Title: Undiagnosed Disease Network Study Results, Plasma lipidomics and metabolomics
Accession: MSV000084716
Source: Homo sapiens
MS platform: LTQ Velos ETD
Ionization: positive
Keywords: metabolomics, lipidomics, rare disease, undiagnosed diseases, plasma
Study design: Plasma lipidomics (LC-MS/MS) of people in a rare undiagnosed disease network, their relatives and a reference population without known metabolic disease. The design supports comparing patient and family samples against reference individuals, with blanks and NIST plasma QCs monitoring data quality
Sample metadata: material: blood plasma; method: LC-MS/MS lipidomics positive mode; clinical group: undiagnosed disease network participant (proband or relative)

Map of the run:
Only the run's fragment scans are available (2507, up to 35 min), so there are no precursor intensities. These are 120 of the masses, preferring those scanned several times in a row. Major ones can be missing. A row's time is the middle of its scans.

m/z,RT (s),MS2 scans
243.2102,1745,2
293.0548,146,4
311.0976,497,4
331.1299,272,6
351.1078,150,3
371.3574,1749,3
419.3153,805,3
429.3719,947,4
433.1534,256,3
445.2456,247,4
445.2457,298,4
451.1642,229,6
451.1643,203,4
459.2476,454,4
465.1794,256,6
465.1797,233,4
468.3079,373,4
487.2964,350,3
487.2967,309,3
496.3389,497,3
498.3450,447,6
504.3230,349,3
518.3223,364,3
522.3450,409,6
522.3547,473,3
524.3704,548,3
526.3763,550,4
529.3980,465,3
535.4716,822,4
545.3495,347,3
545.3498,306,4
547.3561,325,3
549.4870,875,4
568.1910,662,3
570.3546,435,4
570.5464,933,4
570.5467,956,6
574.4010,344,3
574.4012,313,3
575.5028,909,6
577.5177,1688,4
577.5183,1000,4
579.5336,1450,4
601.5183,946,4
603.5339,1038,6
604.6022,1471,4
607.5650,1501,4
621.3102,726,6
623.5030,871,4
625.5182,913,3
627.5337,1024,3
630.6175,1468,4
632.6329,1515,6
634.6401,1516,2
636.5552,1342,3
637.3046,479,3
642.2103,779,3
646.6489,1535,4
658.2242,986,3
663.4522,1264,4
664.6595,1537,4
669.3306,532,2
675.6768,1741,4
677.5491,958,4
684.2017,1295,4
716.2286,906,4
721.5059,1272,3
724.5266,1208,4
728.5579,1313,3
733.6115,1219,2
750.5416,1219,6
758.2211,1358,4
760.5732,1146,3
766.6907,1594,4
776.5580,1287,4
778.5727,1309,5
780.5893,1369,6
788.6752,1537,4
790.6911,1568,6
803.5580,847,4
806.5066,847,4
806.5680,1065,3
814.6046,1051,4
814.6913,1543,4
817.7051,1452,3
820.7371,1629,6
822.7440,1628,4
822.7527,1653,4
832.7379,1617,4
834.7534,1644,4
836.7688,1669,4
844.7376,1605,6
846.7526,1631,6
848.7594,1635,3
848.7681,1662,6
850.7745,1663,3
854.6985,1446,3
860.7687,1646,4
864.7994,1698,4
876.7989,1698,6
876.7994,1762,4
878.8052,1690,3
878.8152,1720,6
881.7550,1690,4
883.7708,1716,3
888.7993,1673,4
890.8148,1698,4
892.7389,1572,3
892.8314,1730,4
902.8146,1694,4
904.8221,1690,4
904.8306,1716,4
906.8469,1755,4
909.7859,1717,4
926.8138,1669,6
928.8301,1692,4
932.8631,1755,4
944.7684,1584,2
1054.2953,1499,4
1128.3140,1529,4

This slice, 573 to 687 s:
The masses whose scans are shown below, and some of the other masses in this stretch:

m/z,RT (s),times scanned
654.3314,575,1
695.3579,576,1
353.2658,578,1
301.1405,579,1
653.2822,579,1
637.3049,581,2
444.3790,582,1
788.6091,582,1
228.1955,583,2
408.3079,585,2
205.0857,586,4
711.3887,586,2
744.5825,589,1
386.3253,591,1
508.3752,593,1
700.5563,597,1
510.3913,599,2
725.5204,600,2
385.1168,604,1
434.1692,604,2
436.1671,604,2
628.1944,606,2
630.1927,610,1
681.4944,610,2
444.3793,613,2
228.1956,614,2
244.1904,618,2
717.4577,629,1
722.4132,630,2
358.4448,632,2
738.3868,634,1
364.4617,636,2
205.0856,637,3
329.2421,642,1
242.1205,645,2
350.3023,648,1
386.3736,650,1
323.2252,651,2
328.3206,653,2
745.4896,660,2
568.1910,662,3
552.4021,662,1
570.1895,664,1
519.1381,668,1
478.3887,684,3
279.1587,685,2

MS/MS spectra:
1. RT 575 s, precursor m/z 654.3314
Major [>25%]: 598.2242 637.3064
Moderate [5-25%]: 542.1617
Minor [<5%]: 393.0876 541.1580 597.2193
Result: Best ion formula, uncertain: C33H54NO8P2+. This spectrum alone may not be enough to confirm it. Estimated probability 0.63.
Candidates for C33H50O8P2 [M+NH4]+, with the chance of each:
  CC(C)(C)c1ccc(OP2(=O)OCC3(CO2)COP(=O)(Oc2ccc(C(C)(C)C)cc2C(C)(C)C)OC3)c(C(C)(C)C)c1, p=0.30
  not listed, p=0.70
Annotated peaks:
  637.3064: C33H51O8P2+
  393.0876: C15H23O8P2+

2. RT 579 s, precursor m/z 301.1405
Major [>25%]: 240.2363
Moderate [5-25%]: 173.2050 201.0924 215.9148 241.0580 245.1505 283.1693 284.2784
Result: Composition C16H22NaO4+; not identified further. Another ion of the same compound would help confirm this.

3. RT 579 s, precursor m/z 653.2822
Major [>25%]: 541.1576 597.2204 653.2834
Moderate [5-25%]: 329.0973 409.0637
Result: Losses from the precursor: C4H8 to 597.2204. Ranked ion formulas (unconfirmed): C36H40F3N2O6+, score 0.49.

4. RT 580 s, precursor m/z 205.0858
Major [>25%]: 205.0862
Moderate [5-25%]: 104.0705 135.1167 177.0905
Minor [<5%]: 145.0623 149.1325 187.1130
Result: Best ion formula, uncertain: C12H13O3+. A better scan would help confirm this.

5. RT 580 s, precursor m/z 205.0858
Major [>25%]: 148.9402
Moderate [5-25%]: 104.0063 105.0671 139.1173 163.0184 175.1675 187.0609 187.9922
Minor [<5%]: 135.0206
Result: Best ion formula, uncertain: C12H13O3+. A better scan would help confirm this. Some main peaks are unassigned, so the spectrum may be mixed.

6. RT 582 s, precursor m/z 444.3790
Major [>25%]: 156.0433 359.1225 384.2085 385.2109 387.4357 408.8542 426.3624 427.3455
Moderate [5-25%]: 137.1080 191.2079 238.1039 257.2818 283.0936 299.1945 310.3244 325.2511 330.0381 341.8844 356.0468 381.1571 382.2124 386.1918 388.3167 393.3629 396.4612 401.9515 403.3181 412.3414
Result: Likely siloxane background ion. A better scan would help confirm this. Estimated probability 0.93.

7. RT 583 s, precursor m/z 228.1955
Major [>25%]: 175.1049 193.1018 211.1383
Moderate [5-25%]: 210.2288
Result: Best ion formula, uncertain: C13H26NO2+. A better scan would help confirm this. Some main peaks are unassigned, so the spectrum may be mixed.

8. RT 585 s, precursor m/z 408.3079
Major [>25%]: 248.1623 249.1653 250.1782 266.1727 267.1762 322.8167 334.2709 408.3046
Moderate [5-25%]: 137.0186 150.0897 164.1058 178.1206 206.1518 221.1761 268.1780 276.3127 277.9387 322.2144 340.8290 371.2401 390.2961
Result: Best ion formula, uncertain: C22H43NNaO4+. Another ion of the same compound would help confirm this. Estimated probability 0.83.
Annotated peaks:
  408.3046: C22H43NNaO4+ precursor
  334.2709: C19H37NNaO2+
  266.1727: C13H25NNaO3+
  250.1782: C13H25NNaO2+
  248.1623: C13H23NNaO2+
  206.1518: C11H21NNaO+
  178.1206: C9H17NNaO+
  150.0897: C7H13NNaO+

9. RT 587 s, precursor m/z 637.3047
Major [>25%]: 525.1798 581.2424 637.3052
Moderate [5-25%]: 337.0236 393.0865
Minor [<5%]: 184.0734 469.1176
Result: Tentatively CC(C)(C)c1ccc(OP2(=O)OCC3(CO2)COP(=O)(Oc2ccc(C(C)(C)C)cc2C(C)(C)C)OC3)c(C(C)(C)C)c1 (C33H50O8P2, [M+H]+). A better scan would help confirm this. Estimated probability 0.60.
Candidates for C33H50O8P2 [M+H]+, with the chance of each:
  CC(C)(C)c1ccc(OP2(=O)OCC3(CO2)COP(=O)(Oc2ccc(C(C)(C)C)cc2C(C)(C)C)OC3)c(C(C)(C)C)c1, p=0.60
  not listed, p=0.40
Annotated peaks:
  637.3052: C33H51O8P2+ precursor
  581.2424: C29H43O8P2+
  525.1798: C25H35O8P2+
  469.1176: C21H27O8P2+
  393.0865: C15H23O8P2+
  337.0236: C11H15O8P2+

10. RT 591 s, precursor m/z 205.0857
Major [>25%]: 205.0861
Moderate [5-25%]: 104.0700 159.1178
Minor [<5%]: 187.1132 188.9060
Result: Best ion formula, uncertain: C12H13O3+. A better scan would help confirm this.

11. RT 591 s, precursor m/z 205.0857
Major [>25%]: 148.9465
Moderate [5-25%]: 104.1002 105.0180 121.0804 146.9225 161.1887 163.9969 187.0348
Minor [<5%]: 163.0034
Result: Composition C12H13O3+; not identified further. A better scan would help confirm this. Some main peaks are unassigned, so the spectrum may be mixed.

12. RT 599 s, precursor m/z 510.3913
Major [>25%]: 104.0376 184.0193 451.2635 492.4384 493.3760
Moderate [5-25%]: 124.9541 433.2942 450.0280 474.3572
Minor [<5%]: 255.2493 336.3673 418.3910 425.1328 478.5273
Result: Best ion formula, uncertain: C26H57NO6P+. A better scan would help confirm this. Some main peaks are unassigned, so the spectrum may be mixed.

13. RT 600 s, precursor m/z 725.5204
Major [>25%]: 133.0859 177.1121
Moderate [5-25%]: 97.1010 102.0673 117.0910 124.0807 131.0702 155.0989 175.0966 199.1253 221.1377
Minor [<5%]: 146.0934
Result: Fragments with one fitting formula: 133.0859 C6H13O3+, 131.0702 C6H11O3+, 117.0910 C6H13O2+, 97.1010 C7H13+.

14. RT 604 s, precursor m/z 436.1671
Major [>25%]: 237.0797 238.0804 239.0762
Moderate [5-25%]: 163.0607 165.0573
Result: Best ion formula, uncertain: C24H23FN3O4+. A better scan would help confirm this.

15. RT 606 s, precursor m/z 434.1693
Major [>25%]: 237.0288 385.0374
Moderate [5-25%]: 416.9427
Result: Best ion formula, uncertain: C22H26F2N3O2S+. A better scan would help confirm this. Some main peaks are unassigned, so the spectrum may be mixed.

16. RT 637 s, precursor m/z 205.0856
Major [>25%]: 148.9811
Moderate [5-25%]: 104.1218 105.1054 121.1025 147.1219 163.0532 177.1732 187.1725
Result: Best ion formula, uncertain: C12H13O3+. A better scan would help confirm this. Some main peaks are unassigned, so the spectrum may be mixed.

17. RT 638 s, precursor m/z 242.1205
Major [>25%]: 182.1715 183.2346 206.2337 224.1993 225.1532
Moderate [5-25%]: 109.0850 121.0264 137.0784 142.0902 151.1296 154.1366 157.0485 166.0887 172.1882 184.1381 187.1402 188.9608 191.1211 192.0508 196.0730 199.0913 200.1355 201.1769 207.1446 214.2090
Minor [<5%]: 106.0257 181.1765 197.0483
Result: Best ion formula, uncertain: C12H20NO2S+. A better scan would help confirm this. Some main peaks are unassigned, so the spectrum may be mixed.

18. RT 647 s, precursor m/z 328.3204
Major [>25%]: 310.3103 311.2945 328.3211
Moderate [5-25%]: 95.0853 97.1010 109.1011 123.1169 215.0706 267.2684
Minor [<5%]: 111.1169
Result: [M+H]+ of C20H41NO2; probably NAE 18:0, CCCCCCCCCCCCCCCCCC(=O)NCCO or a near isomer. Estimated probability 0.70. Class: Organonitrogen compounds.
Annotated peaks:
  328.3211: C20H42NO2+ precursor
  311.2945: C20H39O2+
  310.3103: C20H40NO+
  267.2684: C18H35O+
  123.1169: C9H15+
  111.1169: C8H15+
  109.1011: C8H13+
  97.1010: C7H13+
  95.0853: C7H11+

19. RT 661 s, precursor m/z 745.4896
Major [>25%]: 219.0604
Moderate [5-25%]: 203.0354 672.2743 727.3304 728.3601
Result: Best ion formula, uncertain: C44H65N4O6+. Another ion of the same compound would help confirm this. Estimated probability 0.72.
Annotated peaks:
  219.0604: C7H11N2O6+

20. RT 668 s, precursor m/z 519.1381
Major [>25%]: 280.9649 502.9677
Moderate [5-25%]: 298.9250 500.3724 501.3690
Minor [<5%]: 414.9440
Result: Likely siloxane background ion. A better scan would help confirm this. Estimated probability 0.93.

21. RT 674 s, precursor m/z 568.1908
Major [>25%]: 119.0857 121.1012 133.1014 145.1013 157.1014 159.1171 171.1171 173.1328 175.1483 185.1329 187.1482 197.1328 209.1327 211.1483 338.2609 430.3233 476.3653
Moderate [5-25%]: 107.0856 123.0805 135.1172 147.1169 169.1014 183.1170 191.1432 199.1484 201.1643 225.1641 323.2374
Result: Likely siloxane background ion. A better scan would help confirm this. Estimated probability 0.93.

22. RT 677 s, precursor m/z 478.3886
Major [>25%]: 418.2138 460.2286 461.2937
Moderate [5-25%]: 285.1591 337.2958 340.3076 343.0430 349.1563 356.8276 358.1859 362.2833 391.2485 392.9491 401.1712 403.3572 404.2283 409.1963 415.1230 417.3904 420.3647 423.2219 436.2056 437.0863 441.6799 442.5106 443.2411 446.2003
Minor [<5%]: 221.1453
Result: Best ion formula, uncertain: C29H52NO4+. Some main peaks are unassigned, so the spectrum may be mixed.

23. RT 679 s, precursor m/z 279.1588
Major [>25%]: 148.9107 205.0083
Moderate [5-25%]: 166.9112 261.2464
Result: Composition C16H23O4+; not identified further. A better scan would help confirm this. Some main peaks are unassigned, so the spectrum may be mixed.

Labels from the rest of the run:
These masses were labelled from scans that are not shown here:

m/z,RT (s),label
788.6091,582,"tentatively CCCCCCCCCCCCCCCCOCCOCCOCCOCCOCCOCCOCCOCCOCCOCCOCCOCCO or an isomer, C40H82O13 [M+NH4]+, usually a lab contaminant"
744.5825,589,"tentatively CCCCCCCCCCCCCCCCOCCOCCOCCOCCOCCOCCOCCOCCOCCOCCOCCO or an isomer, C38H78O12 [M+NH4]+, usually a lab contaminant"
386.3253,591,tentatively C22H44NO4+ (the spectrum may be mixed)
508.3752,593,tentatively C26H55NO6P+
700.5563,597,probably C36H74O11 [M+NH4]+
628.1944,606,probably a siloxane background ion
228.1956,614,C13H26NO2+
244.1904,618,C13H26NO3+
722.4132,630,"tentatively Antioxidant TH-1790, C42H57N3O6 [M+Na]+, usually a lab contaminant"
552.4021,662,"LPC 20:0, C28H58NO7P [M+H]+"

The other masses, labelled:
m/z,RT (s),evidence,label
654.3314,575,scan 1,tentatively C33H54NO8P2+
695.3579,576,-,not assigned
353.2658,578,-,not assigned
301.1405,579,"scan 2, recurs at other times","probably C16H22NaO4+ (perhaps background, or a peak's tail)"
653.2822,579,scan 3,not assigned
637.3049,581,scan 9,"tentatively CC(C)(C)c1ccc(OP2(=O)OCC3(CO2)COP(=O)(Oc2ccc(C(C)(C)C)cc2C(C)(C)C)OC3)c(C(C)(C)C)c1, C33H50O8P2 [M+H]+, usually a lab contaminant"
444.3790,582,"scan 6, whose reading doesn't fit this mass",not assigned
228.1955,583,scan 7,tentatively C13H26NO2+ (the spectrum may be mixed)
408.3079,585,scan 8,tentatively C22H43NNaO4+
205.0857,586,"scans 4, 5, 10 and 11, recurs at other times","tentatively C12H13O3+ (perhaps background, or a peak's tail)"
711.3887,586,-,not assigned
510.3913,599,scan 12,tentatively C26H57NO6P+ (the spectrum may be mixed)
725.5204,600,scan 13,not assigned
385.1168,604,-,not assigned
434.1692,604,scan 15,tentatively C22H26F2N3O2S+ (the spectrum may be mixed)
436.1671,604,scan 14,tentatively C24H23FN3O4+
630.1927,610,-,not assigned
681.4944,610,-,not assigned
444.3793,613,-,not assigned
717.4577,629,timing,"probably [M+NH4]+ of the molecule that gives 722.4132 (tentatively Antioxidant TH-1790), usually a lab contaminant"
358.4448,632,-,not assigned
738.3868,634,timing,"probably [M+K]+ of the molecule that gives 722.4132 (tentatively Antioxidant TH-1790), usually a lab contaminant"
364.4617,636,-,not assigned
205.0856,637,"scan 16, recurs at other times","tentatively C12H13O3+ (the spectrum may be mixed) (perhaps background, or a peak's tail)"
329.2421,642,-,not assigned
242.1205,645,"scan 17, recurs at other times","tentatively C12H20NO2S+ (the spectrum may be mixed) (perhaps background, or a peak's tail)"
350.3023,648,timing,probably [M+Na]+ of the molecule that gives 328.3206 (likely NAE 18:0 or an isomer)
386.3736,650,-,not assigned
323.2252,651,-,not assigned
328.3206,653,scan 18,"likely NAE 18:0 or an isomer, C20H41NO2 [M+H]+"
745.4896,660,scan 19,tentatively C44H65N4O6+
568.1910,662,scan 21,probably a siloxane background ion
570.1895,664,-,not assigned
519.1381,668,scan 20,probably a siloxane background ion
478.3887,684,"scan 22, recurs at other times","tentatively C29H52NO4+ (the spectrum may be mixed) (perhaps background, or a peak's tail)"
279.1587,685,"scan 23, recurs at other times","probably C16H23O4+ (the spectrum may be mixed) (perhaps background, or a peak's tail)"

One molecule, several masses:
- At 630 s, 3 masses probably come from one molecule, tentatively Antioxidant TH-1790 (C42H57N3O6), usually a lab contaminant: 722.4132 [M+Na]+, 717.4577 [M+NH4]+ and 738.3868 [M+K]+.
- At 653 s, 2 masses probably come from one molecule, likely NAE 18:0 or an isomer (C20H41NO2): 328.3206 [M+H]+ and 350.3023 [M+Na]+.